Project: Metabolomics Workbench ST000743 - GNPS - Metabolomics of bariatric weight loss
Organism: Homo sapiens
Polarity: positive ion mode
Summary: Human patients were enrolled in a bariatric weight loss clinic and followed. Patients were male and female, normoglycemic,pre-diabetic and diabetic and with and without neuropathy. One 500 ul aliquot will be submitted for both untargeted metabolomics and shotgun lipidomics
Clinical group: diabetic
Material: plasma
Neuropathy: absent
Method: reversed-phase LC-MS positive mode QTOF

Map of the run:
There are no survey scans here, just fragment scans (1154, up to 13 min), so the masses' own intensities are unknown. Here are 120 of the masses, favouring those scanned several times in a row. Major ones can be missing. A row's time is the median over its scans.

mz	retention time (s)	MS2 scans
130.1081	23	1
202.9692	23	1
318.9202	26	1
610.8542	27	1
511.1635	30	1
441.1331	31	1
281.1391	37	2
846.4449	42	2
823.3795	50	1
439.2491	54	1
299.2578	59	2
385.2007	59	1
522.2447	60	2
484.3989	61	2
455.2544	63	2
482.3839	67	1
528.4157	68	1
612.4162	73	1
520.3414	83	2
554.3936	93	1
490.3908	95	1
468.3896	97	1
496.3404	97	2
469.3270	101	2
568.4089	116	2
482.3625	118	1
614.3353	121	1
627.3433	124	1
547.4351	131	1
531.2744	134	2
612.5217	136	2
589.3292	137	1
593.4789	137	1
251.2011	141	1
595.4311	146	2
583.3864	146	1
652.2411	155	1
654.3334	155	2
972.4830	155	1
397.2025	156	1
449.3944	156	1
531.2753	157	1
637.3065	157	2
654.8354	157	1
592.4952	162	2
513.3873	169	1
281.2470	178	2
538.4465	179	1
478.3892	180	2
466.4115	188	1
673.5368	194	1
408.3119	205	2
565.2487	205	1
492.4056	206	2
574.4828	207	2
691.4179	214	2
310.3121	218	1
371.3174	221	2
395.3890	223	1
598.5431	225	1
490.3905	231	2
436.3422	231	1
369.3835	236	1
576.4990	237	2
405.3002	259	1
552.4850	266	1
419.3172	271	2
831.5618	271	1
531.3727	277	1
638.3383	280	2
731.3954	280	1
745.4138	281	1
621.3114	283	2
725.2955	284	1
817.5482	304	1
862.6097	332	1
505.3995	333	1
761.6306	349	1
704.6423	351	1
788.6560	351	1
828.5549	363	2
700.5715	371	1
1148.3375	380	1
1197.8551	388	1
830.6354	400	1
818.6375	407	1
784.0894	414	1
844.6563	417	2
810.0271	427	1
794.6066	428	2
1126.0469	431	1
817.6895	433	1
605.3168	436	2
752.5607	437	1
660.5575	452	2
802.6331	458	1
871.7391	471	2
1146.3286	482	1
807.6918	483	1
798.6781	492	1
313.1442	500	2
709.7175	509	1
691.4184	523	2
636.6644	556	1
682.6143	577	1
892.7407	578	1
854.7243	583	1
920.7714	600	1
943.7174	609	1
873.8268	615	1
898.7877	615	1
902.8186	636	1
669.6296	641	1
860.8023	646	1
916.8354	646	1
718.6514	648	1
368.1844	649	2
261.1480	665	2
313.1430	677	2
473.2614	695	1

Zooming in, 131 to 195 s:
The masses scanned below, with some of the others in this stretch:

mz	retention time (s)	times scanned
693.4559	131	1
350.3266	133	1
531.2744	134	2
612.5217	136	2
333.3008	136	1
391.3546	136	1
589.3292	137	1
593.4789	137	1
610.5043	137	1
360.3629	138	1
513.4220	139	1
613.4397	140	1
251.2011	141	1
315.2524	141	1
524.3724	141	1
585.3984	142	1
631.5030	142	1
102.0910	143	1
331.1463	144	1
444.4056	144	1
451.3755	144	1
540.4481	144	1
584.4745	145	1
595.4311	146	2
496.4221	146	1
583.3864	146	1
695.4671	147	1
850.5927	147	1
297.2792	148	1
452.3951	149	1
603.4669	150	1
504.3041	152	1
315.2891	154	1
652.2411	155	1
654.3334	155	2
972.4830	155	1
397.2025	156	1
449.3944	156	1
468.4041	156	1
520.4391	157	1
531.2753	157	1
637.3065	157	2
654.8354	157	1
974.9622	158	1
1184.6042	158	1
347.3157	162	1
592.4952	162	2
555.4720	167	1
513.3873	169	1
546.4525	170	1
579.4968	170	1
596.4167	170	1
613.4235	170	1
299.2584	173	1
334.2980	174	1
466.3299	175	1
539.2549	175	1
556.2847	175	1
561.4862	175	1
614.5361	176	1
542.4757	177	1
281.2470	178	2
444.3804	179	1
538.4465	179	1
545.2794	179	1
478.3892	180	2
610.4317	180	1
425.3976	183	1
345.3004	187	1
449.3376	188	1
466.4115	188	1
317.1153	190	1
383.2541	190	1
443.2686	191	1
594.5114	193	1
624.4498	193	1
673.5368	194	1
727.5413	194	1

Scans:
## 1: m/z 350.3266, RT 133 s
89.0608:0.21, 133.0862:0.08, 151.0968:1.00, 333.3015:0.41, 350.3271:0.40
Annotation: [M+NH4]+ of C19H40O4; a weak lead is 2-[2-(2-tridecoxyethoxy)ethoxy]ethanol, CCCCCCCCCCCCCOCCOCCOCCO or something close to it. Class: Organooxygen compounds.
Peak formulas, by exact mass:
- 151.0968 = C6H15O4+ (C13H29N lost)
- 333.3015 = C19H41O4+ (NH3 lost)
- 350.3271 = precursor

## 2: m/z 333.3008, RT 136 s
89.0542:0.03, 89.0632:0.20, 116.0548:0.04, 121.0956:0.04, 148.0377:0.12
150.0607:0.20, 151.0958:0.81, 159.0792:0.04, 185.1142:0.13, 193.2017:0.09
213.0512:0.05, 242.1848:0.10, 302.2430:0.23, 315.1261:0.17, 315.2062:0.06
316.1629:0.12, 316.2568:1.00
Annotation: Appears at about the same time as scan 1, and the two masses fit one molecule, C19H40O4, as [M+NH4]+ there and [M+H]+ here. That would make the ion C19H41O4+.

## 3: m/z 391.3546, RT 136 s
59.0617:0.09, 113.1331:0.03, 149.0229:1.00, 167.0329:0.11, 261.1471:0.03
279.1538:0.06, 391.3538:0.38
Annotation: The ion is C21H47N2O4+. This ion alone may not settle the call.

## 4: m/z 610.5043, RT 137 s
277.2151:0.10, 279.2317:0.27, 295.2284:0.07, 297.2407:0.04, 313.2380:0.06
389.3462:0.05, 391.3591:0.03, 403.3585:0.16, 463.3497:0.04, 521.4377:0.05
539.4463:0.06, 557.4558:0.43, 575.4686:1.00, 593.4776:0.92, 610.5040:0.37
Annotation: Ion C36H68NO6+, likely [M+NH4]+ of C36H64O6; structure open.
Peak formulas, by exact mass:
- 277.2151 = C18H29O2+
- 279.2317 = C18H31O2+
- 295.2284 = C18H31O3+
- 313.2380 = C18H33O4+
- 403.3585 = C27H47O2+
- 521.4377 = C36H57O2+
- 539.4463 = C36H59O3+
- 557.4558 = C36H61O4+ (2 H2O + NH3 lost)
- 575.4686 = C36H63O5+ (H2O + NH3 lost)
- 593.4776 = C36H65O6+ (NH3 lost)
- 610.5040 = precursor

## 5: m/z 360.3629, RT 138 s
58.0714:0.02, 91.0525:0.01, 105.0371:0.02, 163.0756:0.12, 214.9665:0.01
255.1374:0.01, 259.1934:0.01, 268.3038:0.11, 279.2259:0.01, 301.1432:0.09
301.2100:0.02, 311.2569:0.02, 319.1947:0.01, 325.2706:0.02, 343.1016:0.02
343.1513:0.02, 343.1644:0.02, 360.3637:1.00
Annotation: Ion formula probably C25H46N+. This spectrum alone may not be enough to confirm it.

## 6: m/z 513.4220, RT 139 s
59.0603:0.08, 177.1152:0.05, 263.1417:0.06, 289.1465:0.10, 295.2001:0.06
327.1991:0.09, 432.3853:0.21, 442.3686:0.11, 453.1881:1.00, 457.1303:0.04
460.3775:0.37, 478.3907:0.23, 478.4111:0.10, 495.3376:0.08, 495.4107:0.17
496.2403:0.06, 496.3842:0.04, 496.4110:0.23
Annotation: Mass differences fit H2O to 495.4107. Low-mass fragments fit 59.0603 C2H7N2+.

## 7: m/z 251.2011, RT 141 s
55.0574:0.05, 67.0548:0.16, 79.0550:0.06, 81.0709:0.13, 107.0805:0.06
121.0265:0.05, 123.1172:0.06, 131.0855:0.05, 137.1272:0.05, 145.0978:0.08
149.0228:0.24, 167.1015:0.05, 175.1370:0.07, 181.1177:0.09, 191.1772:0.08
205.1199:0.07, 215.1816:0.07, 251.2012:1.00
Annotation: The ion is C16H27O2+.

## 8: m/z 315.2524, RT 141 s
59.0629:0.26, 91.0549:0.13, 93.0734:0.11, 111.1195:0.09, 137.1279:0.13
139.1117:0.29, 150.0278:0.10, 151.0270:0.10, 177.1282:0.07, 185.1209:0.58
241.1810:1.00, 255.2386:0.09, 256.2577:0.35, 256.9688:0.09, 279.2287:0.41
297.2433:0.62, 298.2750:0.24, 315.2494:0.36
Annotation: Ion C18H35O4+, likely [M+H]+ of C18H34O4; structure open.

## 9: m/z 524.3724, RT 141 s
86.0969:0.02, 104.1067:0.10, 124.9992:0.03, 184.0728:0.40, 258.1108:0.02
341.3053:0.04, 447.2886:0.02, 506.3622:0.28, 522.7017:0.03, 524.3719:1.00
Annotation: Level 3: LPC 18:0 | C26H54NO7P | [M+H]+.
Peak formulas, by exact mass:
- 86.0969 = C5H12N+
- 104.1067 = C5H14NO+
- 124.9992 = C2H6O4P+
- 184.0728 = C5H15NO4P+
- 341.3053 = C21H41O3+ (C5H14NO4P lost)
- 506.3622 = C26H53NO6P+ (H2O lost)
- 524.3719 = precursor

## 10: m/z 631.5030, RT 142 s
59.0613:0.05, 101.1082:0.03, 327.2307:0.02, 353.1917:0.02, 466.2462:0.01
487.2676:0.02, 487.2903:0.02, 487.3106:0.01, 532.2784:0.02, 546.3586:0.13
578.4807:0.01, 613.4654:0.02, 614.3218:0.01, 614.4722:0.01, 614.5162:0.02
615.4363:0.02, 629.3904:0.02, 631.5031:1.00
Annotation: Low-mass fragments fit 101.1082 C5H13N2+, 59.0613 C2H7N2+.

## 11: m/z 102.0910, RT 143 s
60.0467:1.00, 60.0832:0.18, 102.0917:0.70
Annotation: Ion formula probably C5H12NO+.

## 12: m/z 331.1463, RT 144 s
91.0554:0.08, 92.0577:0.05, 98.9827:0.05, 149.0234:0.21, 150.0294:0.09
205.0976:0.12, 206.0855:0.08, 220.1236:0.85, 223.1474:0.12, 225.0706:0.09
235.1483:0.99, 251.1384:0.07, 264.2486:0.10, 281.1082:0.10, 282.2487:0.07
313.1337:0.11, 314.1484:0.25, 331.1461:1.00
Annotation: Formula candidates: C18H20FN2O3+, score 0.62. The first would be C18H19FN2O3 as [M+H]+. Under C18H20FN2O3+: peaks explained: 313.1337 C18H18FN2O2+, 281.1082 C17H14FN2O+, 235.1483 C15H20FO+, 225.0706 C15H10FO+, 223.1474 C17H19+, 149.0234 C8H5O3+, 91.0554 C4H8FO+. Mass differences fit H2O to 313.1337.

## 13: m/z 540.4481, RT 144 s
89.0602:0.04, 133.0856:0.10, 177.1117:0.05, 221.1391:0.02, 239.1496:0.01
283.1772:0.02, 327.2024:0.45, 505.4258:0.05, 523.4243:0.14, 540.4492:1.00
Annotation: Ion C28H62NO8+, likely [M+NH4]+ of C28H58O8; structure open.
Candidates for C28H58O8 [M+NH4]+, with the chance of each:
- CCCCCCCCCCCCCCOCCOCCOCCOCCOCCOCCOCCO: 0.26
- CCCCCCCCCCCCC(C)OCCOCCOCCOCCOCCOCCOCCO (in silico): 0.06
- other: 0.68
Peak formulas, by exact mass:
- 327.2024 = C14H31O8+
- 540.4492 = precursor

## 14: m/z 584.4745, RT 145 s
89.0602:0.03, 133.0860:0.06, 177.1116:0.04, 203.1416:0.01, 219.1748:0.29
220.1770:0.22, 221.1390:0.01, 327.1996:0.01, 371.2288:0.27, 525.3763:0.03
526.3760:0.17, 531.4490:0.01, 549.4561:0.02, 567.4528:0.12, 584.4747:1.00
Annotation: [M+NH4]+ of C30H62O9; a weak lead is CCCCCCCCCCCCCCOCCOCCOCCOCCOCCOCCOCCOCCO or something close to it.
Peak formulas, by exact mass:
- 89.0602 = C4H9O2+
- 133.0860 = C6H13O3+
- 177.1116 = C8H17O4+
- 219.1748 = C15H23O+
- 221.1390 = C10H21O5+
- 371.2288 = C16H35O9+
- 584.4747 = precursor

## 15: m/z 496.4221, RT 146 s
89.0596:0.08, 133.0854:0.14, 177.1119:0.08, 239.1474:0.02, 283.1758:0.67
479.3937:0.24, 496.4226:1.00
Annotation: Ion C26H58NO7+, likely [M+NH4]+ of C26H54O7; structure open. Class: Organooxygen compounds.
Peak formulas, by exact mass:
- 283.1758 = C12H27O7+
- 479.3937 = C26H55O7+ (NH3 lost)
- 496.4226 = precursor

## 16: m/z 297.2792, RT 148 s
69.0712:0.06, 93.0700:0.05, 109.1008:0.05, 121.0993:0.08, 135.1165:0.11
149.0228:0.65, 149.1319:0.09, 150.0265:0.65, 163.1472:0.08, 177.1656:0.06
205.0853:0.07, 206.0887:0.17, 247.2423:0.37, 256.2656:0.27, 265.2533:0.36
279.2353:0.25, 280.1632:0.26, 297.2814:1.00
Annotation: Mass differences fit CH4O to 265.2533. Low-mass fragments fit 109.1008 C8H13+, 93.0700 C7H9+.

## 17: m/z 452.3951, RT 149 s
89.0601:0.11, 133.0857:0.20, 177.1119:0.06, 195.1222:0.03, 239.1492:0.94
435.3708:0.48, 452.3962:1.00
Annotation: Ion C24H54NO6+, likely [M+NH4]+ of C24H50O6; structure open. Class: Organooxygen compounds.
Candidates for C24H50O6 [M+NH4]+, with the chance of each:
- CCCCCCCCCCCCCCOCCOCCOCCOCCOCCO: 0.43
- CCCCCCCCCCCCC(C)OCCOCCOCCOCCOCCO (in silico): 0.05
- other: 0.52
Peak formulas, by exact mass:
- 239.1492 = C10H23O6+
- 435.3708 = C24H51O6+ (NH3 lost)
- 452.3962 = precursor

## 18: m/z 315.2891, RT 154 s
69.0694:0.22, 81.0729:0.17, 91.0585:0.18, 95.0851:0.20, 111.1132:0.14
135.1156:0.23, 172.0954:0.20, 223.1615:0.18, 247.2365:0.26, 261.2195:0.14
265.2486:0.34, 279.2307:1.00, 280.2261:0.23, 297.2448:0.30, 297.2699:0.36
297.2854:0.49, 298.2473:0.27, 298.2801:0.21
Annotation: Low-mass fragments fit 95.0851 C7H11+, 69.0694 C5H9+.

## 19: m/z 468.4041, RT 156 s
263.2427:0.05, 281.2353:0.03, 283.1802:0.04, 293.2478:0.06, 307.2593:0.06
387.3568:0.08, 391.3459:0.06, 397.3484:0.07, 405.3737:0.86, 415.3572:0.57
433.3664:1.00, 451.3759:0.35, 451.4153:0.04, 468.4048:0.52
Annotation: Formula candidates: C28H54NO4+, score 0.88. Under C28H54NO4+: assigned product ions: 451.3759 C28H51O4+, 433.3664 C28H49O3+, 415.3572 C28H47O2+, 405.3737 C27H49O2+, 397.3484 C28H45O+, 293.2478 C19H33O2+. Mass differences fit NH3 to 451.3759, H2O + NH3 to 433.3664.

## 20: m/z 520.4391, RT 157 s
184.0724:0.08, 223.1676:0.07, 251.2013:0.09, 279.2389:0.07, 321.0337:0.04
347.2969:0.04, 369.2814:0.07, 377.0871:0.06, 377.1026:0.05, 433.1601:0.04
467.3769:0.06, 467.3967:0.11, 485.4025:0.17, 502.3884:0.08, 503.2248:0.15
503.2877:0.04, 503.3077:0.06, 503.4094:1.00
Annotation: Formula candidates: C29H62NO4S+, score 0.34; C32H58NO4+, score 0.26. Mass differences fit NH3 to 503.4094, H2O + NH3 to 485.4025.

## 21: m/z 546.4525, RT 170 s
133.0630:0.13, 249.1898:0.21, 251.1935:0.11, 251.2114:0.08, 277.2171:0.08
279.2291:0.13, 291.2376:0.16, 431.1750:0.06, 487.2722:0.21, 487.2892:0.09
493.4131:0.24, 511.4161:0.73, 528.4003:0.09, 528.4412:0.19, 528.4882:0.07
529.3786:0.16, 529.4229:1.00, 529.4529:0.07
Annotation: Ion formula probably C34H60NO4+.
Peak formulas, by exact mass:
- 277.2171 = C18H29O2+
- 493.4131 = C30H55NO4+•
- 511.4161 = C34H55O3+ (H2O + NH3 lost)
- 528.4412 = C34H58NO3+ (H2O lost)
- 529.4229 = C34H57O4+ (NH3 lost)

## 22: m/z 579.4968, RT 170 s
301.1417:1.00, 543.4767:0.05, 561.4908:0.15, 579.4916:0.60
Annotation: Formula candidates: C36H67O5+, score 0.49.

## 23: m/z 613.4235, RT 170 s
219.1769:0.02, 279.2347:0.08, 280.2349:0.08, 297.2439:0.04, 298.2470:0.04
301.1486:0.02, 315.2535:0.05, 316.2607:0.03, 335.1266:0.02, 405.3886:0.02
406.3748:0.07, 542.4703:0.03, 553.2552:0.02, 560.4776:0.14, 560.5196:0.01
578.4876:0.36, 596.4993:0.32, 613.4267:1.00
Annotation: Ion formula probably C36H62KO5+. This ion alone may not settle the call.

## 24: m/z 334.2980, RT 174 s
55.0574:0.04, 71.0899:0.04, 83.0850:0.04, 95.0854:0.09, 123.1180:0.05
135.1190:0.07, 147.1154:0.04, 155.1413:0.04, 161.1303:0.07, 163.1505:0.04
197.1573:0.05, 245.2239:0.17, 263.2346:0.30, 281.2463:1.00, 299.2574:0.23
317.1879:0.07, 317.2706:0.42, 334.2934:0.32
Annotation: [M+NH4]+ of C18H36O4; probably 9,10-Dihydroxystearic acid, CCCCCCCCC(O)C(O)CCCCCCCC(=O)O or a near isomer. Class: Fatty Acyls.
Peak formulas, by exact mass:
- 83.0850 = C6H11+
- 95.0854 = C7H11+
- 281.2463 = C18H33O2+ (2 H2O + NH3 lost)
- 299.2574 = C18H35O3+ (H2O + NH3 lost)
- 317.2706 = C18H37O4+ (NH3 lost)
- 334.2934 = precursor

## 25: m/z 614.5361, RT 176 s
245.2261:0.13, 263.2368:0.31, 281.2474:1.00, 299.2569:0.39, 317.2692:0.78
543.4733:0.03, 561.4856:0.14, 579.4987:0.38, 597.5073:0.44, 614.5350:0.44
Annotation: Ion C36H72NO6+, likely [M+NH4]+ of C36H68O6; structure open.
Peak formulas, by exact mass:
- 245.2261 = C18H29+
- 263.2368 = C18H31O+
- 281.2474 = C18H33O2+
- 299.2569 = C18H35O3+
- 317.2692 = C18H37O4+
- 561.4856 = C36H65O4+ (2 H2O + NH3 lost)
- 579.4987 = C36H67O5+ (H2O + NH3 lost)
- 597.5073 = C36H69O6+ (NH3 lost)
- 614.5350 = precursor

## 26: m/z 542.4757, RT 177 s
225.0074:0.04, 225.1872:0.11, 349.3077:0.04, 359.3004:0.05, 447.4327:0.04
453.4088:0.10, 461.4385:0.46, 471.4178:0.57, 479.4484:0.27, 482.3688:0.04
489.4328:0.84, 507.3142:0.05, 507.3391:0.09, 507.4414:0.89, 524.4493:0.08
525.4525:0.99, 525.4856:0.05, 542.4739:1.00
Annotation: Ion C32H64NO5+, likely [M+NH4]+ of C32H60O5; structure open.
Peak formulas, by exact mass:
- 453.4088 = C32H53O+
- 461.4385 = C31H57O2+
- 471.4178 = C32H55O2+
- 479.4484 = C31H59O3+ (CH5NO2 lost)
- 489.4328 = C32H57O3+ (2 H2O + NH3 lost)
- 507.4414 = C32H59O4+ (H2O + NH3 lost)
- 525.4525 = C32H61O5+ (NH3 lost)
- 542.4739 = precursor

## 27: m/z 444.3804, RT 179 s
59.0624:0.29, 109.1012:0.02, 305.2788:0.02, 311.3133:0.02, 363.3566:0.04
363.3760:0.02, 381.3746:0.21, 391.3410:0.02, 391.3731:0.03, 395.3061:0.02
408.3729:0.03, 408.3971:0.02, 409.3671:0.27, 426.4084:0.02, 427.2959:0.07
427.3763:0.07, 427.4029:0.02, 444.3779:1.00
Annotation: Low-mass fragments fit 109.1012 C8H13+.

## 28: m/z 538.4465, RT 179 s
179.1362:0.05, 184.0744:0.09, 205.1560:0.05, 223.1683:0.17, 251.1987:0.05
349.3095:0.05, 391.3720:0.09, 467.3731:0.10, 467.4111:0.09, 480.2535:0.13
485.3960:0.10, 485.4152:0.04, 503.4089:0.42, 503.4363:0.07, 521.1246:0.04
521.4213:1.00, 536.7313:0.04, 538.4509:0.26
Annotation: Ion formula probably C32H60NO5+.
Peak formulas, by exact mass:
- 223.1683 = C14H23O2+
- 349.3095 = C23H41O2+ (C9H19NO3 lost)
- 467.3731 = C28H51O5+ (C4H9N lost)
- 467.4111 = C29H55O4+ (C3H5NO lost)
- 485.3960 = C32H53O3+ (2 H2O + NH3 lost)
- 503.4089 = C32H55O4+ (H2O + NH3 lost)
- 521.4213 = C32H57O5+ (NH3 lost)
- 538.4509 = precursor

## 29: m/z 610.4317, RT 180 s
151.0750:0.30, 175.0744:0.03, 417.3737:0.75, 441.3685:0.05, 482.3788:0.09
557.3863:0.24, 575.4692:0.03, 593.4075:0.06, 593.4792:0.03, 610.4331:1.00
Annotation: Ion C34H60NO8+, likely [M+NH4]+ of C34H56O8; structure open. Class: Prenol lipids.
Candidates for C34H56O8 [M+NH4]+, with the chance of each:
- Cc1c(OC2OC(C(=O)O)C(O)C(O)C2O)cc2c(c1C)OC(C)(CCCC(C)CCCC(C)CCCC(C)C)CC2 (in silico): 0.19
- other: 0.81
Peak formulas, by exact mass:
- 151.0750 = C9H11O2+
- 417.3737 = C28H49O2+ (C6H11NO6 lost)
- 482.3788 = C32H50O3+•
- 557.3863 = C34H53O6+ (2 H2O + NH3 lost)
- 593.4075 = C34H57O8+ (NH3 lost)
- 610.4331 = precursor

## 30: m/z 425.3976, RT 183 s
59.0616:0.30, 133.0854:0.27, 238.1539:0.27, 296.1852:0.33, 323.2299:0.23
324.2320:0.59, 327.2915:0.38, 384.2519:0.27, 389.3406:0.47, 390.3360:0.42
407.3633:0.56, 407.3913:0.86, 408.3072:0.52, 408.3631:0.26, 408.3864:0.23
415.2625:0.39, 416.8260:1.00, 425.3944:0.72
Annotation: No annotation.

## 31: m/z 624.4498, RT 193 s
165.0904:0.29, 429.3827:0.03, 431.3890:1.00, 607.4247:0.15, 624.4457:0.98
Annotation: Ion C35H62NO8+, likely [M+NH4]+ of C35H58O8; structure open. Class: Prenol lipids.
Candidates for C35H58O8 [M+NH4]+, with the chance of each:
- Cc1c(C)c2c(c(C)c1OC1OC(C(=O)O)C(O)C(O)C1O)CCC(C)(CCCC(C)CCCC(C)CCCC(C)C)O2 (in silico): 0.23
- other: 0.77
Peak formulas, by exact mass:
- 165.0904 = C10H13O2+
- 431.3890 = C29H51O2+ (C6H11NO6 lost)
- 607.4247 = C35H59O8+ (NH3 lost)
- 624.4457 = precursor

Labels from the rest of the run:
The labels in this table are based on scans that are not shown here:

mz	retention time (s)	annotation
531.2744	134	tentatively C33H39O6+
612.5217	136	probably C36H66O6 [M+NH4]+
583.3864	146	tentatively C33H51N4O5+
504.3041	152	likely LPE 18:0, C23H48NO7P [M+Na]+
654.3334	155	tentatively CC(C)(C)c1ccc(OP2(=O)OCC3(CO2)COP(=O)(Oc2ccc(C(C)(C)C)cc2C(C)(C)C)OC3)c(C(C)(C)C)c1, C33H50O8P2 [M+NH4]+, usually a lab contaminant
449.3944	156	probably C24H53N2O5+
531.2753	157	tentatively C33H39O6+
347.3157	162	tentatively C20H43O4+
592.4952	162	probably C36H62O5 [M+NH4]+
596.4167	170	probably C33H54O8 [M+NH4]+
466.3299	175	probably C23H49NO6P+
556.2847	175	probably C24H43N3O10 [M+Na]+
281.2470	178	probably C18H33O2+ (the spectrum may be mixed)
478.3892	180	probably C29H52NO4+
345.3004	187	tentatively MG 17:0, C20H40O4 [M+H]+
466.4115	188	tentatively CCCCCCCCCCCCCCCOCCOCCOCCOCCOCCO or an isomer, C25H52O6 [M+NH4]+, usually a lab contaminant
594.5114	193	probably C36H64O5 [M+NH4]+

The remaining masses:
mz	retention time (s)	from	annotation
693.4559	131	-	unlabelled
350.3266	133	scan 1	tentatively 2-[2-(2-tridecoxyethoxy)ethoxy]ethanol or an isomer, C19H40O4 [M+NH4]+, usually a lab contaminant
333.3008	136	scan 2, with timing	probably [M+H]+ of the molecule that gives 350.3266 (tentatively 2-[2-(2-tridecoxyethoxy)ethoxy]ethanol or an isomer), usually a lab contaminant
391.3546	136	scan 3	probably C21H47N2O4+
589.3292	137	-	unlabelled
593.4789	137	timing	probably [M+H]+ of the molecule that gives 610.5043 (C36H64O6)
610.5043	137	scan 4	probably C36H64O6 [M+NH4]+
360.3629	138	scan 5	tentatively C25H46N+
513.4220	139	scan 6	unlabelled
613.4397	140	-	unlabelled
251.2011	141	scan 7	probably C16H27O2+
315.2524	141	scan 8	probably C18H34O4 [M+H]+
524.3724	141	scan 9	LPC 18:0, C26H54NO7P [M+H]+
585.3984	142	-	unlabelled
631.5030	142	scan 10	unlabelled
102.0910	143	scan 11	tentatively C5H12NO+
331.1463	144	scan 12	unlabelled
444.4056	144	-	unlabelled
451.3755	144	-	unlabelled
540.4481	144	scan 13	probably C28H58O8 [M+NH4]+, in a PEG-type series, so probably a contaminant
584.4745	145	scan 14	tentatively CCCCCCCCCCCCCCOCCOCCOCCOCCOCCOCCOCCOCCO or an isomer, C30H62O9 [M+NH4]+, usually a lab contaminant
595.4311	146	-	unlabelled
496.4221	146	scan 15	probably C26H54O7 [M+NH4]+, in a PEG-type series, so probably a contaminant
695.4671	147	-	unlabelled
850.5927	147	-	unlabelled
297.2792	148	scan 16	unlabelled
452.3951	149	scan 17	probably C24H50O6 [M+NH4]+, in a PEG-type series, so probably a contaminant
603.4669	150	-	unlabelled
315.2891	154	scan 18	unlabelled
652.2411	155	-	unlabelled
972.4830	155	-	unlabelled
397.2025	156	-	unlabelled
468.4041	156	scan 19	unlabelled
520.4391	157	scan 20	unlabelled
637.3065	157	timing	probably [M+H]+ of the molecule that gives 654.3334 (C33H50O8P2), usually a lab contaminant
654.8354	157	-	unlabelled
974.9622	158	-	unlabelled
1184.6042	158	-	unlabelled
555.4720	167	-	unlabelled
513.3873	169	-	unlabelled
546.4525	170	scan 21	tentatively C34H60NO4+
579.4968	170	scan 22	unlabelled
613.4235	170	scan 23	tentatively C36H62KO5+
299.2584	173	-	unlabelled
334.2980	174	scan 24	likely 9,10-Dihydroxystearic acid or an isomer, C18H36O4 [M+NH4]+
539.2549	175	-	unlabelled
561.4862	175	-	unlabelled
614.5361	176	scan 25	probably C36H68O6 [M+NH4]+
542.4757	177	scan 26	probably C32H60O5 [M+NH4]+
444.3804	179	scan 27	unlabelled
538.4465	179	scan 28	tentatively C32H60NO5+
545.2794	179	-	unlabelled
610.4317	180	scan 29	probably C34H56O8 [M+NH4]+
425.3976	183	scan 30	unlabelled
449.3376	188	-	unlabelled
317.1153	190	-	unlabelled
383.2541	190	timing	probably [M+K]+ of the molecule that gives 345.3004 (tentatively MG 17:0)
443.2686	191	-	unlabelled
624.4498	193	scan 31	probably C35H58O8 [M+NH4]+
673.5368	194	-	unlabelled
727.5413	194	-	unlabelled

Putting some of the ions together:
- At 133 s, 2 masses probably come from one molecule, tentatively 2-[2-(2-tridecoxyethoxy)ethoxy]ethanol or an isomer (C19H40O4), usually a lab contaminant: 350.3266 [M+NH4]+ and 333.3008 [M+H]+.
- At 137 s, 2 masses probably come from one molecule, C36H64O6: 610.5043 [M+NH4]+ and 593.4789 [M+H]+.
- At 155 s, 2 masses probably come from one molecule, tentatively CC(C)(C)c1ccc(OP2(=O)OCC3(CO2)COP(=O)(Oc2ccc(C(C)(C)C)cc2C(C)(C)C)OC3)c(C(C)(C)C)c1 (C33H50O8P2), usually a lab contaminant: 654.3334 [M+NH4]+ and 637.3065 [M+H]+.
- At 187 s, 2 masses probably come from one molecule, tentatively MG 17:0 (C20H40O4): 345.3004 [M+H]+ and 383.2541 [M+K]+.